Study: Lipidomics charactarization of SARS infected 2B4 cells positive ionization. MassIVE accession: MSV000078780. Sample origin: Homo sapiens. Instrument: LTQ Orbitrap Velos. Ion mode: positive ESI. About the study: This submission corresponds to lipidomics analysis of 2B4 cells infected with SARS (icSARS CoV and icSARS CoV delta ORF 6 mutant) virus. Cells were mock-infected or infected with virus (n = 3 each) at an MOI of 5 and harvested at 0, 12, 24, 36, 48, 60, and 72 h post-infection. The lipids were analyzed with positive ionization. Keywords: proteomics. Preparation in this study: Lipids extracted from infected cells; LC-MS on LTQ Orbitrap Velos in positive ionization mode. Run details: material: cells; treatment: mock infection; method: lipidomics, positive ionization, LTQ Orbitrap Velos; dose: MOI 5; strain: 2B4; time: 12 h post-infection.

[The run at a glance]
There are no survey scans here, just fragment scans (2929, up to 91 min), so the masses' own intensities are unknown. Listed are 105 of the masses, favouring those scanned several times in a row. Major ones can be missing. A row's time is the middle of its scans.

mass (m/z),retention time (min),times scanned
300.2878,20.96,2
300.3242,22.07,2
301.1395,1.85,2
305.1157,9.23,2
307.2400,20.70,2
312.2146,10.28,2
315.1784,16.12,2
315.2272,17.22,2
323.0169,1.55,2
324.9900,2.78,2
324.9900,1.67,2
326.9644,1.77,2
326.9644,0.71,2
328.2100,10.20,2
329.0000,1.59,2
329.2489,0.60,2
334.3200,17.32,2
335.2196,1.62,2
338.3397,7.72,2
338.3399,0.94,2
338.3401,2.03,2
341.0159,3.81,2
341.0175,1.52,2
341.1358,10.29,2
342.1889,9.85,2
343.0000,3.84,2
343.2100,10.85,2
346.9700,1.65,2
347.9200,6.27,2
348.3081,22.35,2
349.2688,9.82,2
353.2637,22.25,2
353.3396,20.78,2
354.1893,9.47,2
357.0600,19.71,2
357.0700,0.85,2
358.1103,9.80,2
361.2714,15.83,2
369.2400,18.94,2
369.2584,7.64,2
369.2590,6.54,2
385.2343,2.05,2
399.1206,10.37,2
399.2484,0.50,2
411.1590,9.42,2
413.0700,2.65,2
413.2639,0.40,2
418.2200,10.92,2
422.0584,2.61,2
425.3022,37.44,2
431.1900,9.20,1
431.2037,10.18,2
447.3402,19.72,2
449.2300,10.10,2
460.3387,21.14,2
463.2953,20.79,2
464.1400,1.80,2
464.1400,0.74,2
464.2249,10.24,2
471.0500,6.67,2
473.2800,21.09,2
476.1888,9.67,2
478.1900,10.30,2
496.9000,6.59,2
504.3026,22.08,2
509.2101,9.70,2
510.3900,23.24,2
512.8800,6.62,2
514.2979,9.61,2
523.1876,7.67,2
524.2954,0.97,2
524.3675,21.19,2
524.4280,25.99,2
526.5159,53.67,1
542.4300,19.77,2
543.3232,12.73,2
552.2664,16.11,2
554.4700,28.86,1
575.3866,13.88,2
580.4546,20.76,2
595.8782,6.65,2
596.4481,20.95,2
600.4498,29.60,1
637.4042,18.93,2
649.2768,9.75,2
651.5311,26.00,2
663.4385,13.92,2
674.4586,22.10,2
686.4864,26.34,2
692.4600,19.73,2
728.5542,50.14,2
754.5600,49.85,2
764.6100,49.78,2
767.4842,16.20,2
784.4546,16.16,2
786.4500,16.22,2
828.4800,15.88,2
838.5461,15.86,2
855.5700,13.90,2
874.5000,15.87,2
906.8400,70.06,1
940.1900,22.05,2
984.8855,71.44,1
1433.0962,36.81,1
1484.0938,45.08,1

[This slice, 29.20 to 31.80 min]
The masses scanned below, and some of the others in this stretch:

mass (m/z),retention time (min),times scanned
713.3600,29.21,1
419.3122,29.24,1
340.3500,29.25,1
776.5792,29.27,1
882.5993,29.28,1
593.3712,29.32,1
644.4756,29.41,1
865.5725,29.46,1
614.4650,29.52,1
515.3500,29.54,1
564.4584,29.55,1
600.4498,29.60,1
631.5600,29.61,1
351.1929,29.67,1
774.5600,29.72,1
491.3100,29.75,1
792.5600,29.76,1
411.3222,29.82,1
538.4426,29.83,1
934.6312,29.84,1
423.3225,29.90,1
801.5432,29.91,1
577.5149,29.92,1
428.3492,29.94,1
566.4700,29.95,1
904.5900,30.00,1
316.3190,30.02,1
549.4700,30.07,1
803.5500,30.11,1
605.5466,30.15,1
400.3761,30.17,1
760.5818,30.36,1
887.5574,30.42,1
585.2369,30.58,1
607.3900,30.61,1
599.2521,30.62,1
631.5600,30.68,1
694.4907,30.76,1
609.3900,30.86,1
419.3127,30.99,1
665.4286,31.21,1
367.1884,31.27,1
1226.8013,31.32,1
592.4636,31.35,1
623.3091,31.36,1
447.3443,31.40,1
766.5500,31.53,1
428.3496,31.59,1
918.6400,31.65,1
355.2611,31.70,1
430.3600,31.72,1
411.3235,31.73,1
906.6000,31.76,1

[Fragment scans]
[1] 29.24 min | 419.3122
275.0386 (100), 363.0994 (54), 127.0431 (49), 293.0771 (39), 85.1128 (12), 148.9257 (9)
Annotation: Tentative composition C26H43O4+. This scan alone may not settle the call. Much of the strong signal is not assigned to this ion.

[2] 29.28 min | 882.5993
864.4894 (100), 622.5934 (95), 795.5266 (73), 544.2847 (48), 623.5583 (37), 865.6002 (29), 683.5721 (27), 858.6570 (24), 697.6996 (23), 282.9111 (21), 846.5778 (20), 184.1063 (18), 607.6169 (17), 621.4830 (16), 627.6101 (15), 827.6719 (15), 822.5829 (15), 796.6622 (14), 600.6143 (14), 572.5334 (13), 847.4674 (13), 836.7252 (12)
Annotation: Mass differences fit 2 H2O to 846.5778, C2H4O2 to 822.5829.

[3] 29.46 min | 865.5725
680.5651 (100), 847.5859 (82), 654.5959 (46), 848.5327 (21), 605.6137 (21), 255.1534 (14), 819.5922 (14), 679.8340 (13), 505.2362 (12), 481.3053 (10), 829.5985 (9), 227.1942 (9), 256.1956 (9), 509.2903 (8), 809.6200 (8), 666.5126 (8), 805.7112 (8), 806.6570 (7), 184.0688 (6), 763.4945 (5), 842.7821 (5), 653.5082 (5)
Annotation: Probably PI 36:1, C45H85O13P, as [M+H]+. Another ion of the same compound would help confirm this. (p = 0.76).
Fragment ions: 763.4945 = C43H72O9P+; 505.2362 = C20H42O12P+

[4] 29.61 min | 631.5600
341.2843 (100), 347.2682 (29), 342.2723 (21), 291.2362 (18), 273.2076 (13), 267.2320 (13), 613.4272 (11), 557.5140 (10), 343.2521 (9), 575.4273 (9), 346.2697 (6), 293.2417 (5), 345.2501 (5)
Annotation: Tentative composition C41H75O4+.
Fragment ions: 347.2682 = C26H35+; 341.2843 = C24H37O+; 273.2076 = C15H29O4+; 267.2320 = C17H31O2+

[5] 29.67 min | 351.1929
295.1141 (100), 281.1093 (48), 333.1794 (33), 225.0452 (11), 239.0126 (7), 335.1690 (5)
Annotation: Tentative composition C23H27O3+. This scan alone may not settle the call. Much of the strong signal is not assigned to this ion.

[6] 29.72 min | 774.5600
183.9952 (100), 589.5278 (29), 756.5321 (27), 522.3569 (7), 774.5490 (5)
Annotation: A weak lead: PS O-36:2, C42H80NO9P, [M+H]+. This scan alone may not settle the call. (p = 0.67).
Fragment ions: 589.5278 = C35H74O4P+ loss of C7H7NO5

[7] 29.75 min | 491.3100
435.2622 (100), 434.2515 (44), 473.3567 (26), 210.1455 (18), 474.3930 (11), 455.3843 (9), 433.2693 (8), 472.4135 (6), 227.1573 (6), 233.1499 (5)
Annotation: Candidate ion formulas, none certain: C27H43N2O6+, score 0.16.

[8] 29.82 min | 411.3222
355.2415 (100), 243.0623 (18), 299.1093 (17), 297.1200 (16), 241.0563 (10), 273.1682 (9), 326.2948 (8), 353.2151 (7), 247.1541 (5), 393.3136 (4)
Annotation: Tentative composition C28H43O2+. This scan alone may not settle the call. Much of the strong signal is not assigned to this ion.

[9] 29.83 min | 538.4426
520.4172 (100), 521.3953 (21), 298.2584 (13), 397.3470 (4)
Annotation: Tentative composition C32H60NO5+. This scan alone may not settle the call.

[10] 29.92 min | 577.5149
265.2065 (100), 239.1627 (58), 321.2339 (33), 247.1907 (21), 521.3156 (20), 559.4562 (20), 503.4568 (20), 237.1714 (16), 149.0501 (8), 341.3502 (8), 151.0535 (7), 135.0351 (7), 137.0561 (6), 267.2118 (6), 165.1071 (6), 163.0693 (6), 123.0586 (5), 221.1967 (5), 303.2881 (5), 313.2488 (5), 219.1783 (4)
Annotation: The ion is C37H69O4+. This scan alone may not settle the call.

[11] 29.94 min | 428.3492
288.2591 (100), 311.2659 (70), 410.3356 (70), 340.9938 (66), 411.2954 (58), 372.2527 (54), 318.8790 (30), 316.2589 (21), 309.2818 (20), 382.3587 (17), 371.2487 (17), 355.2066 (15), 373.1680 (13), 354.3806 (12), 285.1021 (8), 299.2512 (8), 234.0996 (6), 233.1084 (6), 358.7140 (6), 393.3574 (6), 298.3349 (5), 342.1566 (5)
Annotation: Tentative composition C28H46NO2+. This scan alone may not settle the call. Much of the strong signal is not assigned to this ion.

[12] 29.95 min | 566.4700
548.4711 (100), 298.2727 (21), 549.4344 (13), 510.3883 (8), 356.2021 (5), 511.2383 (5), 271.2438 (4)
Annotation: Tentative composition C34H64NO5+. (p = 0.56).
Fragment ions: 548.4711 = C34H62NO4+ loss of H2O; 298.2727 = C18H36NO2+; 271.2438 = C20H31+

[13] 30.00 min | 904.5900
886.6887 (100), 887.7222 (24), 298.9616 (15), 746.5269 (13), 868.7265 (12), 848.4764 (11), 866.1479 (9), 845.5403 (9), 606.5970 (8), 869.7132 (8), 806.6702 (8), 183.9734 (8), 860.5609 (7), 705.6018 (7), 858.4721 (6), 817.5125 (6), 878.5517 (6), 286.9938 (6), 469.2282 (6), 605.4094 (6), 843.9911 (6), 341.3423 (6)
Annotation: Tentative composition C47H87NO13P+. This scan alone may not settle the call. Much of the strong signal is not assigned to this ion.

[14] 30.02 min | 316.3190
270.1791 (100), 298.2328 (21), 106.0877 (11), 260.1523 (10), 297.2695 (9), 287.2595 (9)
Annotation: Tentative composition C19H42NO2+. This scan alone may not settle the call.

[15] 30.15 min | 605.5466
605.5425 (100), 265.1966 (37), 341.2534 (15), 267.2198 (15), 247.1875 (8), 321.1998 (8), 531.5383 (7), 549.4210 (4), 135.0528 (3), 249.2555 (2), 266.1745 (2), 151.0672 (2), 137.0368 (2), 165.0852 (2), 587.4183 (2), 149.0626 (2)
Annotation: The ion is C39H73O4+. This scan alone may not settle the call.

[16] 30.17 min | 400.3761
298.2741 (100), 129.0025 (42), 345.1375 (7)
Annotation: Tentative composition C24H50NO3+. This scan alone may not settle the call. (p = 0.71).
Fragment ions: 298.2741 = C18H36NO2+ loss of C6H14O

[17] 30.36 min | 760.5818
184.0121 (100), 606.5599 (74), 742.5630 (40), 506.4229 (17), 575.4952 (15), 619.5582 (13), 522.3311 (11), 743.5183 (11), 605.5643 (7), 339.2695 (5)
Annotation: Probably PE 37:1, C42H82NO8P, as [M+H]+. (p = 0.74).
Fragment ions: 742.5630 = C42H81NO7P+ loss of H2O; 606.5599 = C35H77NO4P+ loss of C7H6O4; 605.5643 = C36H78O4P+ loss of C6H5NO4; 575.4952 = C37H67O4+; 339.2695 = C24H35O+

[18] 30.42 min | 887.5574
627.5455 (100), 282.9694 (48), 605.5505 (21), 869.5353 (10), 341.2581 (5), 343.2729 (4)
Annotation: Probably PI 38:4, C47H83O13P, as [M+H]+. This scan alone may not settle the call. (p = 0.73).
Fragment ions: 605.5505 = C39H73O4+

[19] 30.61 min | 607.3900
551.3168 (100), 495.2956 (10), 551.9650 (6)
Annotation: Tentative composition C38H56O4P+. This scan alone may not settle the call. Much of the strong signal is not assigned to this ion.

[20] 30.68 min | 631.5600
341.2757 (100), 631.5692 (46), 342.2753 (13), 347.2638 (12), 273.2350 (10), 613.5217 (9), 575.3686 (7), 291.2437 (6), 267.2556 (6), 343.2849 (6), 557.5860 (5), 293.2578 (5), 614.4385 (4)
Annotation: Tentative composition C41H75O4+. This scan alone may not settle the call. Much of the strong signal is not assigned to this ion.

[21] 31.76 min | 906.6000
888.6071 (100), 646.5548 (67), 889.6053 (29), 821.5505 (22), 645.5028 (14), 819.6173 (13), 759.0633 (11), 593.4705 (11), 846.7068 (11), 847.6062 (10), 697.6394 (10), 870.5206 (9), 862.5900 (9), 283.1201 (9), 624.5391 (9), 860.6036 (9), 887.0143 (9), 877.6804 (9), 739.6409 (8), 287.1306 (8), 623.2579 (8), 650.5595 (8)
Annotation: Tentative composition C47H87NO13P+. What was isolated is the M+2 isotope of that ion.

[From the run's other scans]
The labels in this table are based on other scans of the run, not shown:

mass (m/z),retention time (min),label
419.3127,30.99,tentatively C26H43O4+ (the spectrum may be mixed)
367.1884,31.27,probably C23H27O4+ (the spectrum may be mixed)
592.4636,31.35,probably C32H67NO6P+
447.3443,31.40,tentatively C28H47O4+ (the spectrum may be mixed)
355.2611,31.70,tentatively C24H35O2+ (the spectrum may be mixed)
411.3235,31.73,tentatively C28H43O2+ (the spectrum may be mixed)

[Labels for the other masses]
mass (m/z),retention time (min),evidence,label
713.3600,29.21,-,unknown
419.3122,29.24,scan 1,tentatively C26H43O4+ (the spectrum may be mixed)
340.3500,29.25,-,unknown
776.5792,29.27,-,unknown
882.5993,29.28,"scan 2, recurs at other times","unknown (perhaps background, or a peak's tail)"
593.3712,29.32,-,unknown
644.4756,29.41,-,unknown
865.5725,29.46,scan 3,"likely PI 36:1, C45H85O13P [M+H]+"
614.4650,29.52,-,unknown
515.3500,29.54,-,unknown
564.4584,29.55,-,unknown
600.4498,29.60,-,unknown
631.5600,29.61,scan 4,tentatively C41H75O4+
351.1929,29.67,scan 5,tentatively C23H27O3+ (the spectrum may be mixed)
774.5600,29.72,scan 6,"tentatively PS O-36:2, C42H80NO9P [M+H]+"
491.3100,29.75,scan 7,unknown
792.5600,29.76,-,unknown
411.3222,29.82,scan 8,tentatively C28H43O2+ (the spectrum may be mixed)
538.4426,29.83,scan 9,tentatively C32H60NO5+
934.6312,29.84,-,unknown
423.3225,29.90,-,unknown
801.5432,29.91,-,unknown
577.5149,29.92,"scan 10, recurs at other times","probably C37H69O4+ (perhaps background, or a peak's tail)"
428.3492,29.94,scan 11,tentatively C28H46NO2+ (the spectrum may be mixed)
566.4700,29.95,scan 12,tentatively C34H64NO5+
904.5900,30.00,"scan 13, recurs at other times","tentatively C47H87NO13P+ (the spectrum may be mixed) (perhaps background, or a peak's tail)"
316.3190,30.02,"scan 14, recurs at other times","tentatively C19H42NO2+ (perhaps background, or a peak's tail)"
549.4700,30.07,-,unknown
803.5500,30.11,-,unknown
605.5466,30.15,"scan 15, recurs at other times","probably C39H73O4+ (perhaps background, or a peak's tail)"
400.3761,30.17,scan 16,tentatively C24H50NO3+
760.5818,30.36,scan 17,"likely PE 37:1, C42H82NO8P [M+H]+"
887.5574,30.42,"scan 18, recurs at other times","likely PI 38:4, C47H83O13P [M+H]+ (perhaps background, or a peak's tail)"
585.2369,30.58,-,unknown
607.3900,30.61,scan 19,tentatively C38H56O4P+ (the spectrum may be mixed)
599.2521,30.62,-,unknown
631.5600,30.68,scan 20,tentatively C41H75O4+ (the spectrum may be mixed)
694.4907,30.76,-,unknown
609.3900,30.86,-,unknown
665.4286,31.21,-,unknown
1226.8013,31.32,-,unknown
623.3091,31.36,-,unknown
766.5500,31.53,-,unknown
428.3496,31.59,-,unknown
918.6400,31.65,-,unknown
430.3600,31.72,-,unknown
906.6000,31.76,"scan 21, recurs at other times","perhaps an isotope peak of C47H87NO13P+ (perhaps background, or a peak's tail)"